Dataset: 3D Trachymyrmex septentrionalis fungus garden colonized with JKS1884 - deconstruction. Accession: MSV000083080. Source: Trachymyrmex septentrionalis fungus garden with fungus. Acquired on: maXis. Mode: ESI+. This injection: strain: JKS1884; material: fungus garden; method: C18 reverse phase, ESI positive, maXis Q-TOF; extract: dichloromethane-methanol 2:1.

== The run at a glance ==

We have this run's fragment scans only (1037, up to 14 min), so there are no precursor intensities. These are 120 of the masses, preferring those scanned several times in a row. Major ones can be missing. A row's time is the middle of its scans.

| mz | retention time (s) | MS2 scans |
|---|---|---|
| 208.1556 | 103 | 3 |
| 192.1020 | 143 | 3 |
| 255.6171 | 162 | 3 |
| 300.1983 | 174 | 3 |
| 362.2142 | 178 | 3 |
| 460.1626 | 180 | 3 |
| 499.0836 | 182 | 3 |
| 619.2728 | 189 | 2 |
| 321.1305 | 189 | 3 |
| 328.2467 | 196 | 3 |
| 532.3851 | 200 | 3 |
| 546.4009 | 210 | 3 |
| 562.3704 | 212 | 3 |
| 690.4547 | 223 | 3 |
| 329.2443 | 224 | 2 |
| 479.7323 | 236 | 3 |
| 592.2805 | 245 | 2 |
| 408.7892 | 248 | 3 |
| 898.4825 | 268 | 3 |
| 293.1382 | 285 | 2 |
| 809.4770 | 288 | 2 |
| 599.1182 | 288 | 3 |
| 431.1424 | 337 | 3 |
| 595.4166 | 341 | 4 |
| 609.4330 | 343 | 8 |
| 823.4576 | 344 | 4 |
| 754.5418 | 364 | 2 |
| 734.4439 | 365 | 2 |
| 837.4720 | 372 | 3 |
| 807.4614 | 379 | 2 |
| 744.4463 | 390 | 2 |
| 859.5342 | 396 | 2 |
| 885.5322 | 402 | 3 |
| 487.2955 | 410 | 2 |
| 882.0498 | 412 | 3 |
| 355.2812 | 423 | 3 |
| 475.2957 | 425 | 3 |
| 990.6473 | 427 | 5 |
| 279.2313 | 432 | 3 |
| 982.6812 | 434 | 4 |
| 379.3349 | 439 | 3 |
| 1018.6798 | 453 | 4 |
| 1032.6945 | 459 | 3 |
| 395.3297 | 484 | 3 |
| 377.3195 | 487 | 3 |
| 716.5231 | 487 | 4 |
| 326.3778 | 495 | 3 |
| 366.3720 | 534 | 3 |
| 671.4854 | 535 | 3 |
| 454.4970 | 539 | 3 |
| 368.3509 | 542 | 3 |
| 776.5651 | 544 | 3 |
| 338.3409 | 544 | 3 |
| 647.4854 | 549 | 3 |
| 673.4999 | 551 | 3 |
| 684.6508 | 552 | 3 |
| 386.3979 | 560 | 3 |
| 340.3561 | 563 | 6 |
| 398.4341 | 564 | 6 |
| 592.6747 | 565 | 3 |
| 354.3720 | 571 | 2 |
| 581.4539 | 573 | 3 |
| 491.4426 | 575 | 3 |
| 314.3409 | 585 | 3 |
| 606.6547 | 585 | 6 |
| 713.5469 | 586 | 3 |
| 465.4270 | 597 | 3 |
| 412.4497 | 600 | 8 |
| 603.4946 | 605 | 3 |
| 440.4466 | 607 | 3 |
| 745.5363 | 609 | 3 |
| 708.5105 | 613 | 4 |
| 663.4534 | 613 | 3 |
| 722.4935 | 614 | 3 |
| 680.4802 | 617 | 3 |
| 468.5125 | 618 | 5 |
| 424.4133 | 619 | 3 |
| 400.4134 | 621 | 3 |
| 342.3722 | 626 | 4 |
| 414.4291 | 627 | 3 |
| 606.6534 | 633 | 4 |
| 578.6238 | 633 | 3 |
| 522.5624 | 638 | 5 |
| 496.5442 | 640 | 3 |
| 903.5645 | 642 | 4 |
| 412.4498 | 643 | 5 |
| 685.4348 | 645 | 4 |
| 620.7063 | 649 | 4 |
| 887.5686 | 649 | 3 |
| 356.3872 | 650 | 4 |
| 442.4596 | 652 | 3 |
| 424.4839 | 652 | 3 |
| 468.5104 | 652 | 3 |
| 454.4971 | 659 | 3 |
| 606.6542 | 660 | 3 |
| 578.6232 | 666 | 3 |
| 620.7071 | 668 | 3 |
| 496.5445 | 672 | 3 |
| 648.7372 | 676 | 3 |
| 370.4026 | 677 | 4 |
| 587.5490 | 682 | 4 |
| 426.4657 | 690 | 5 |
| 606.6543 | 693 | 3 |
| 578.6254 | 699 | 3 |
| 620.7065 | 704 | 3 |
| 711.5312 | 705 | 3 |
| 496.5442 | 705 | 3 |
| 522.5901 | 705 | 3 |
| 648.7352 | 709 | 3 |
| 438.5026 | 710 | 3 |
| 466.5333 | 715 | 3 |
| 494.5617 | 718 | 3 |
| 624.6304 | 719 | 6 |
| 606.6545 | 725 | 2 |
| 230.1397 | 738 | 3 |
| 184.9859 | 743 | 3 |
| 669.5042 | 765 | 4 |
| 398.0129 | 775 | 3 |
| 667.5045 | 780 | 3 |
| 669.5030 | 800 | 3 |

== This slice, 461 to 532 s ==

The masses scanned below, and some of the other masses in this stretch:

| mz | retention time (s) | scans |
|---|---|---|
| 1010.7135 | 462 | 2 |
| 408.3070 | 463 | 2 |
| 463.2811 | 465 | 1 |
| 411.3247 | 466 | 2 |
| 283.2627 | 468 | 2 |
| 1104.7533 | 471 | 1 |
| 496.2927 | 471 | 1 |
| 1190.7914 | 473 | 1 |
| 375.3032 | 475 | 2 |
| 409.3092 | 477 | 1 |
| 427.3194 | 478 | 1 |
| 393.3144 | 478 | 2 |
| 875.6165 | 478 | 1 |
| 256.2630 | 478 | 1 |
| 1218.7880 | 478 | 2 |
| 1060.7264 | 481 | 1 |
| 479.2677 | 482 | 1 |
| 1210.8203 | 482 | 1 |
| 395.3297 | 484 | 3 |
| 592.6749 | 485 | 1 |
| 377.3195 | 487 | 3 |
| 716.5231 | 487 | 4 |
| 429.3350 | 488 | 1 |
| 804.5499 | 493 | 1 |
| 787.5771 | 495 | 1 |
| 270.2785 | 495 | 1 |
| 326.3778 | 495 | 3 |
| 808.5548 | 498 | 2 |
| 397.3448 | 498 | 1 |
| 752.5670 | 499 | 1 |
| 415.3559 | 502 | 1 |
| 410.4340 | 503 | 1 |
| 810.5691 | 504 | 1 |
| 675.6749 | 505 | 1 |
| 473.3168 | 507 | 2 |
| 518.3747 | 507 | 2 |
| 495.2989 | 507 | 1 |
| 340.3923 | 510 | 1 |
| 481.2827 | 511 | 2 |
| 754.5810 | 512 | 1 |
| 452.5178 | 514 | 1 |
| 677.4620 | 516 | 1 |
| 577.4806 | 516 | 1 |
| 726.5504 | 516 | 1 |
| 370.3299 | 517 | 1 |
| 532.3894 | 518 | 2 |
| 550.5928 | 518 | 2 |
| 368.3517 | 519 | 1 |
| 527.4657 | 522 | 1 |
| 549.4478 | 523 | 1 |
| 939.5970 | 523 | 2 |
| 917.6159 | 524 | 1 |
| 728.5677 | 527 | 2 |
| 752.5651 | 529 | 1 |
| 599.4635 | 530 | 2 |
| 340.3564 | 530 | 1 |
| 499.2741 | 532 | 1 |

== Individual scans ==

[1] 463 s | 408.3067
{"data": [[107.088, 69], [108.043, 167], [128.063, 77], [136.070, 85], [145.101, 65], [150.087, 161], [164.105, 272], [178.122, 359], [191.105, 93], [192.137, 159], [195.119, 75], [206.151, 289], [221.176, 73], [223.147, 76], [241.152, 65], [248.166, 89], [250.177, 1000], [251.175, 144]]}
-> Ion formula probably C22H43NNaO4+. This scan alone may not settle the call. (p = 0.82).
Assigned peaks:
250.177 = C13H25NNaO2+
221.176 = C11H25O4+
206.151 = C11H21NNaO+
192.137 = C10H19NNaO+
191.105 = C10H16NaO2+
178.122 = C11H16NO+
164.105 = C8H15NNaO+
145.101 = C11H13+

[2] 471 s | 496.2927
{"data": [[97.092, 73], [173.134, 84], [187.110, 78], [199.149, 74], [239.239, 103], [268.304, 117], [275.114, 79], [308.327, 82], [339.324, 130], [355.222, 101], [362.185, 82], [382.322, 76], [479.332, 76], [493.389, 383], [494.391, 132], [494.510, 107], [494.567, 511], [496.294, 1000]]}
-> Ion formula probably C28H44NNaO3P+. This ion alone may not settle the call.

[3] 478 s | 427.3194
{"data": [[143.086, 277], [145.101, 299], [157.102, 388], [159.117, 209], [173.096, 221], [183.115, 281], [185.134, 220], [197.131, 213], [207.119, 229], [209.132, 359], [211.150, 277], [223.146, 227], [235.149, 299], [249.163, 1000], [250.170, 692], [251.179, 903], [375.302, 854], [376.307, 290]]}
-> Composition C28H43O3+; not identified further. This scan alone may not settle the call.

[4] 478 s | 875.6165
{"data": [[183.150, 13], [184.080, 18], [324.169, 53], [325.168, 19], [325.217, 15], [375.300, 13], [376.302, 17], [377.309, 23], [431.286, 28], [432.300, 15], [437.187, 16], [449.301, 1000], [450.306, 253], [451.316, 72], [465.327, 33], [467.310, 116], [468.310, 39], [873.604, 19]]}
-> Ion formula probably C56H84NaO6+. (p = 0.82).
Assigned peaks:
449.301 = C28H42NaO3+

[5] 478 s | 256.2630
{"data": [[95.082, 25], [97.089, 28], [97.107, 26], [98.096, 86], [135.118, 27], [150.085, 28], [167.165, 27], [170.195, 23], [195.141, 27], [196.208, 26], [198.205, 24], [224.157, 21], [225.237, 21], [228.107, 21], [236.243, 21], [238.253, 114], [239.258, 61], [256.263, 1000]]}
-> Composition C16H34NO+; not identified further.

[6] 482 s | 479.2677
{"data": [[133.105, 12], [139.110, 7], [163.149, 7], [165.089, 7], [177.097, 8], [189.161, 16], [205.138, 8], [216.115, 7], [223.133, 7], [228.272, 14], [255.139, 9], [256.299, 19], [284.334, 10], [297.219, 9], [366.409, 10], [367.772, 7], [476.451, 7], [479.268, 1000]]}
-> Ion formula probably C28H41NaO3P+. This ion alone may not settle the call.

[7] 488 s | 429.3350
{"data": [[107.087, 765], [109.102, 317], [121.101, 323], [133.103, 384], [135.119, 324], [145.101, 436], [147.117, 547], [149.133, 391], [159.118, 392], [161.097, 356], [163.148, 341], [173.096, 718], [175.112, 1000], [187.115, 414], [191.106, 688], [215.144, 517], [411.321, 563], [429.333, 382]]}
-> C28H45O3+; most likely C28H44O3 as [M+H]+. No structure assigned. (p = 0.76).
Assigned peaks:
429.333 = C28H45O3+ (precursor)
215.144 = C15H19O+
191.106 = C12H15O2+
175.112 = C12H15O+
173.096 = C12H13O+
163.148 = C12H19+
159.118 = C12H15+
149.133 = C11H17+
147.117 = C11H15+
145.101 = C11H13+
121.101 = C9H13+
109.102 = C8H13+
Ranked candidates for C28H44O3 [M+H]+:
30% Ergosterol peroxide, CC(C)C(C)C=CC(C)C1CCC2C1(C)CCC1C23C=CC2(CC(O)CCC12C)OO3
9% CC(C)CC=CC(C)C1CCC2C1(C)CCC1C23C=CC2(CC(C)(O)CCC12C)OO3
4% CC(C)C(C)C=CC(C)C1CCC2(C)C1CCC1C3(C)CCC(O)CC34C=CC12OO4
57% none of these

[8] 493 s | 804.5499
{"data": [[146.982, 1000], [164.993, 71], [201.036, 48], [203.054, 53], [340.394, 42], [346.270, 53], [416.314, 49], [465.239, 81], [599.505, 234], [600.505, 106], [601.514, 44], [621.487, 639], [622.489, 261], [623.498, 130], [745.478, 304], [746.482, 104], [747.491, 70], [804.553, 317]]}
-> A weak lead: PC 36:4, C44H80NO8P, [M+Na]+. (p = 0.58).
Assigned peaks:
804.553 = C44H80NNaO8P+ (precursor)
745.478 = C41H71NaO8P+
416.314 = C24H43NNaO3+
340.394 = C23H50N+
164.993 = C2H7NaO5P+
146.982 = C2H5NaO4P+

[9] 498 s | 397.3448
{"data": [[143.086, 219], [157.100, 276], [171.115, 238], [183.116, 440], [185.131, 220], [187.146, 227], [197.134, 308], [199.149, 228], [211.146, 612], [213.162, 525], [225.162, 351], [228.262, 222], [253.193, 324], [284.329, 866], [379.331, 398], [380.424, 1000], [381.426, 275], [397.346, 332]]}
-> Ion formula probably C28H45O+. This scan alone may not settle the call.

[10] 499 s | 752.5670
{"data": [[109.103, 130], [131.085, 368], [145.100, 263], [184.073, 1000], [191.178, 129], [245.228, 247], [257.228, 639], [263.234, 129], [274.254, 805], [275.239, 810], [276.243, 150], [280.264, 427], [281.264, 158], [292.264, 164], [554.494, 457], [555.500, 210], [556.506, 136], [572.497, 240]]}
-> Fragments with one fitting formula: 131.085 C10H11+. No formula scored well. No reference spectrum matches.

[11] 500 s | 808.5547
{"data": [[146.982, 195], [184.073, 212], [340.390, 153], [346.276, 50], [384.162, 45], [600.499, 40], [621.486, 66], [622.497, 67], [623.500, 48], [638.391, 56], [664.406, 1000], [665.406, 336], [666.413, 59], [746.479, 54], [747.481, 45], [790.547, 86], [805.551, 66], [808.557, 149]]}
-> A weak lead: HexCer 37:3;O5, C43H79NO11, [M+Na]+. This scan alone may not settle the call. (p = 0.73).
Assigned peaks:
808.557 = C43H79NNaO11+ (precursor)
790.547 = C43H77NNaO10+
664.406 = C34H59NNaO10+
638.391 = C32H57NNaO10+
623.500 = C39H68NaO4+
621.486 = C41H65O4+
346.276 = C22H36NO2+

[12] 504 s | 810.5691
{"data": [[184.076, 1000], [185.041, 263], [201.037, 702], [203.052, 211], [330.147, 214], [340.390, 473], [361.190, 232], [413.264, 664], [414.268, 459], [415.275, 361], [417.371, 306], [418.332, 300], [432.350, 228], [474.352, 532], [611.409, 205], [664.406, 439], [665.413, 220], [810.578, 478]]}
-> No formula scored well. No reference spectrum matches.

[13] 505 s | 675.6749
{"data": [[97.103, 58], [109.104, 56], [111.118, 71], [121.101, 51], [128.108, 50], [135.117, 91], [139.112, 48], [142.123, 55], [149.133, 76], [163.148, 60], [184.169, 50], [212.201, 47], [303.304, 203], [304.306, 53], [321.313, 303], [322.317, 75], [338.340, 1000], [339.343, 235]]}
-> Composition C44H87N2O2+; not identified further. This ion alone may not settle the call.

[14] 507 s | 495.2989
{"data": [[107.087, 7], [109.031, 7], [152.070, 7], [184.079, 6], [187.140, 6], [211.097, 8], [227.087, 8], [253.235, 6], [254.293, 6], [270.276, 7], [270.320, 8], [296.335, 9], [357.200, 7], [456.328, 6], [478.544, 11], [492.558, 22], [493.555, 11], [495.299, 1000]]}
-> Composition C29H45NaO3P+; not identified further. This ion alone may not settle the call.

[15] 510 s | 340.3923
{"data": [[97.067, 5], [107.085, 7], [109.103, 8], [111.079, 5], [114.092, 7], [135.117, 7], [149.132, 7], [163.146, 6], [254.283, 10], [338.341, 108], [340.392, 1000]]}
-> Fragments with one fitting formula: 135.117 C10H15+, 114.092 C6H12NO+, 107.085 C8H11+. No formula scored well. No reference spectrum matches.

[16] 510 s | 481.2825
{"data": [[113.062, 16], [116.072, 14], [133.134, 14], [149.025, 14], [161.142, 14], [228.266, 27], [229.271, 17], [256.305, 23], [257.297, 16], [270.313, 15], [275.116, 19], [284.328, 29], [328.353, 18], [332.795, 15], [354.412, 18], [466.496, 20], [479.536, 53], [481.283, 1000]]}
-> Composition C28H43NaO3P+; not identified further. This ion alone may not settle the call.

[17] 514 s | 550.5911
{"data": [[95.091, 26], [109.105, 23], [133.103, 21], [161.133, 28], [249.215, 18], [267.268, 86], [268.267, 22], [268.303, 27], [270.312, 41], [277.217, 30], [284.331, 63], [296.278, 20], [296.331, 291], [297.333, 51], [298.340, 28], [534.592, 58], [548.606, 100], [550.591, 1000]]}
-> Ion formula probably C37H76NO+. (p = 0.84).
Assigned peaks:
550.591 = C37H76NO+ (precursor)
296.331 = C20H42N+
284.331 = C19H42N+
267.268 = C18H35O+

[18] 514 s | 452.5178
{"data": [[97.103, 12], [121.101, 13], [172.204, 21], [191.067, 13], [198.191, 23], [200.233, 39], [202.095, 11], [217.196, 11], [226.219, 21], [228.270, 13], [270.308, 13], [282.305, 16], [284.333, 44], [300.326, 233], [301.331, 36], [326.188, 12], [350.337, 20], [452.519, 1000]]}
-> Ion formula probably C31H66N+. This scan alone may not settle the call.

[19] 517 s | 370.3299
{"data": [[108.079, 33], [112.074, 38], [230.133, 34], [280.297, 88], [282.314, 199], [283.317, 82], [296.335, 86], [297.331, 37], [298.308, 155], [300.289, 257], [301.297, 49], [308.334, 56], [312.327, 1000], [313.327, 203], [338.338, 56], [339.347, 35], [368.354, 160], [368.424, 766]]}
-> Composition C22H44NO3+; not identified further. This scan alone may not settle the call.

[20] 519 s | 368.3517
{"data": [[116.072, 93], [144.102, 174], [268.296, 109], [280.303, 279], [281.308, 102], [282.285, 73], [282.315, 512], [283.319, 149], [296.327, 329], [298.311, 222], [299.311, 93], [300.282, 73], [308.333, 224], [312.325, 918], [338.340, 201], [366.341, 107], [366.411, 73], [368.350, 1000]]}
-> Losses from the precursor: C2H4O2 to 308.333. Fragments with one fitting formula: 144.102 C7H14NO2+. No formula scored well. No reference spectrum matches.

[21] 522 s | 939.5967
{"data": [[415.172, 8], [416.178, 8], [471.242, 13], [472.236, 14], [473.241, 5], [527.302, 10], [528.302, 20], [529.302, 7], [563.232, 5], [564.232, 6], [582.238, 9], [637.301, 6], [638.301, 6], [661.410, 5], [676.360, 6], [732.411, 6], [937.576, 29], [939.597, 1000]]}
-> Ion formula probably C56H84NaO10+. This ion alone may not settle the call. (p = 0.78).
Assigned peaks:
939.597 = C56H84NaO10+ (precursor)
564.232 = C30H37NaO9+•

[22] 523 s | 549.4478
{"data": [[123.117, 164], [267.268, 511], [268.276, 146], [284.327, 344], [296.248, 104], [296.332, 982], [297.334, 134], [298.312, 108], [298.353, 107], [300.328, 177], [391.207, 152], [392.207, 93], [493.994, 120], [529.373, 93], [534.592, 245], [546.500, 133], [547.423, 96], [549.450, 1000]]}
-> Composition C32H62NaO5+; not identified further. This ion alone may not settle the call.

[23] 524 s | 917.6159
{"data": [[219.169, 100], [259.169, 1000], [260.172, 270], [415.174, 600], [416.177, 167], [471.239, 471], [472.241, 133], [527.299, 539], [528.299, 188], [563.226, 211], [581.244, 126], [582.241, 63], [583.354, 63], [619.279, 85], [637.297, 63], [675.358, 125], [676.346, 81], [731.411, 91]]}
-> Likely CC(C)(C)c1cc(CCC(=O)OCC(CO)(COC(=O)CCc2cc(C(C)(C)C)c(O)c(C(C)(C)C)c2)COC(=O)CCc2cc(C(C)(C)C)c(O)c(C(C)(C)C)c2)cc(C(C)(C)C)c1O (C56H84O10, [M+H]+). (p = 0.72).
Assigned peaks:
563.226 = C32H35O9+
527.299 = C31H43O7+
471.239 = C27H35O7+
415.174 = C23H27O7+
259.169 = C17H23O2+
Ranked candidates for C56H84O10 [M+H]+:
72% CC(C)(C)c1cc(CCC(=O)OCC(CO)(COC(=O)CCc2cc(C(C)(C)C)c(O)c(C(C)(C)C)c2)COC(=O)CCc2cc(C(C)(C)C)c(O)c(C(C)(C)C)c2)cc(C(C)(C)C)c1O
28% none of these

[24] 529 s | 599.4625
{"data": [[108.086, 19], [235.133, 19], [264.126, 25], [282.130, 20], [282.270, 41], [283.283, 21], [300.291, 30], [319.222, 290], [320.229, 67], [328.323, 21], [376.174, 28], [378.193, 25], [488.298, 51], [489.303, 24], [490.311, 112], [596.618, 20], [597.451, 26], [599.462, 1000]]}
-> Ion formula probably C36H64NaO5+. This scan alone may not settle the call.

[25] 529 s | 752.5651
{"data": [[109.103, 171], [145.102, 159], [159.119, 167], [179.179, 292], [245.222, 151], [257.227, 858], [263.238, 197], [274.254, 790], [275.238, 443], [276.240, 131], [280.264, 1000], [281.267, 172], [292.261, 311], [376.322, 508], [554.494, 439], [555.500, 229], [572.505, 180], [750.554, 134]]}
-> A weak lead: HexCer 37:4;O3, C43H77NO9, [M+H]+. (p = 0.51).
Assigned peaks:
572.505 = C37H66NO3+
555.500 = C34H67O5+
554.494 = C37H64NO2+
376.322 = C24H42NO2+
280.264 = C18H34NO+
275.238 = C19H31O+
274.254 = C19H32N+
263.238 = C18H31O+
257.227 = C19H29+
179.179 = C13H23+
145.102 = C11H13+

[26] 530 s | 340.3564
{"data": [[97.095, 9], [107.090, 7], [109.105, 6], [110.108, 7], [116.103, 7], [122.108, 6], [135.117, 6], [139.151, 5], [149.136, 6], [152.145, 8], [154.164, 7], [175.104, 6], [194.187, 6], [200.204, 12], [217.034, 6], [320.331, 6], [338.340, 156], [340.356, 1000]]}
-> Ion formula probably C22H46NO+. This scan alone may not settle the call.

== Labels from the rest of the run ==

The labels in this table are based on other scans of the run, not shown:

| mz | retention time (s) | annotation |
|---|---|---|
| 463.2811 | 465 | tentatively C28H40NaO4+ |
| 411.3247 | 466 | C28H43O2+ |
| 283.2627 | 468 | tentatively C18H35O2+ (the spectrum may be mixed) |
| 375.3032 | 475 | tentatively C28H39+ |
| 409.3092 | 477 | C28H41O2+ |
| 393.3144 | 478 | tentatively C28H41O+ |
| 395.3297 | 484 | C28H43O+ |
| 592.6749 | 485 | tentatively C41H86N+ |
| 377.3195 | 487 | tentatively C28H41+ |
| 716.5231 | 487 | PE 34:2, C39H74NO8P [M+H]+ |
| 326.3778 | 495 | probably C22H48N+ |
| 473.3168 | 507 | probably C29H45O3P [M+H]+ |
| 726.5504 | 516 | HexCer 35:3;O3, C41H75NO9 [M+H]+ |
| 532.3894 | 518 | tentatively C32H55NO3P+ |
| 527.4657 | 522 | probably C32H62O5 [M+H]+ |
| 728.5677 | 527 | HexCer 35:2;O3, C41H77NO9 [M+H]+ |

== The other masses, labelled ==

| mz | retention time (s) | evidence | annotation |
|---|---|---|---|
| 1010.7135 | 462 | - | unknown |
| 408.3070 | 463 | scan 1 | tentatively C22H43NNaO4+ |
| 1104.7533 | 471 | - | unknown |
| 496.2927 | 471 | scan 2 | tentatively C28H44NNaO3P+ |
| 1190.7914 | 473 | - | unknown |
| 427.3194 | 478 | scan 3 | probably C28H43O3+ |
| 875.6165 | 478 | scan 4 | tentatively C56H84NaO6+ |
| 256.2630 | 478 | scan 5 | probably C16H34NO+ |
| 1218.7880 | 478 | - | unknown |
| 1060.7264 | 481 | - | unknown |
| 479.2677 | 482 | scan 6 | tentatively C28H41NaO3P+ |
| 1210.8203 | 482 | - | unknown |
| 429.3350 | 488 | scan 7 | probably C28H44O3 [M+H]+ |
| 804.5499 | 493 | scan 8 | tentatively PC 36:4, C44H80NO8P [M+Na]+ |
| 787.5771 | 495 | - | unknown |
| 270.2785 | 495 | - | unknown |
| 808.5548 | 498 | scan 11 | tentatively HexCer 37:3;O5, C43H79NO11 [M+Na]+ |
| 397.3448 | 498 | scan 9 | tentatively C28H45O+ |
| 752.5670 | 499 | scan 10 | unknown |
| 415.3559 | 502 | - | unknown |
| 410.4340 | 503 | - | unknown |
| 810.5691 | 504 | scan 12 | unknown |
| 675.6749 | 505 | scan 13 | probably C44H87N2O2+ |
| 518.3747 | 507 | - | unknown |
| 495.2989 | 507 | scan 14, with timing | probably [M+Na]+ of the molecule that gives 473.3168 (C29H45O3P) |
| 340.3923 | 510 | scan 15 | unknown |
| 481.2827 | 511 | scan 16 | probably C28H43NaO3P+ |
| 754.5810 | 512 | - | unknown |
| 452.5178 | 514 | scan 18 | tentatively C31H66N+ |
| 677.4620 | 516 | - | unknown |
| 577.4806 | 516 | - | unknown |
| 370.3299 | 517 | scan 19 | probably C22H44NO3+ |
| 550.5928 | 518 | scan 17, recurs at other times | tentatively C37H76NO+ (perhaps background, or a peak's tail) |
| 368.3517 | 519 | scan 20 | unknown |
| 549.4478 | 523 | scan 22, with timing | probably [M+Na]+ of the molecule that gives 527.4657 (C32H62O5) |
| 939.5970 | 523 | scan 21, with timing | probably [M+Na]+ of the molecule that gives 917.6159 (C56H84O10), usually a lab contaminant |
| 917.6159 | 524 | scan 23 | likely CC(C)(C)c1cc(CCC(=O)OCC(CO)(COC(=O)CCc2cc(C(C)(C)C)c(O)c(C(C)(C)C)c2)COC(=O)CCc2cc(C(C)(C)C)c(O)c(C(C)(C)C)c2)cc(C(C)(C)C)c1O, C56H84O10 [M+H]+, usually a lab contaminant |
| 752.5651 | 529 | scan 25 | tentatively HexCer 37:4;O3, C43H77NO9 [M+H]+ |
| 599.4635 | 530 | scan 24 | tentatively C36H64NaO5+ |
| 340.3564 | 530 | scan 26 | tentatively C22H46NO+ |
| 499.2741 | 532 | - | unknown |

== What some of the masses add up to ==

- At 507 s, 2 masses probably come from one molecule, C29H45O3P: 473.3168 [M+H]+ and 495.2989 [M+Na]+.
- At 522 s, 2 masses probably come from one molecule, C32H62O5: 527.4657 [M+H]+ and 549.4478 [M+Na]+.
- At 524 s, 2 masses probably come from one molecule, likely CC(C)(C)c1cc(CCC(=O)OCC(CO)(COC(=O)CCc2cc(C(C)(C)C)c(O)c(C(C)(C)C)c2)COC(=O)CCc2cc(C(C)(C)C)c(O)c(C(C)(C)C)c2)cc(C(C)(C)C)c1O (C56H84O10), usually a lab contaminant: 917.6159 [M+H]+ and 939.5970 [M+Na]+.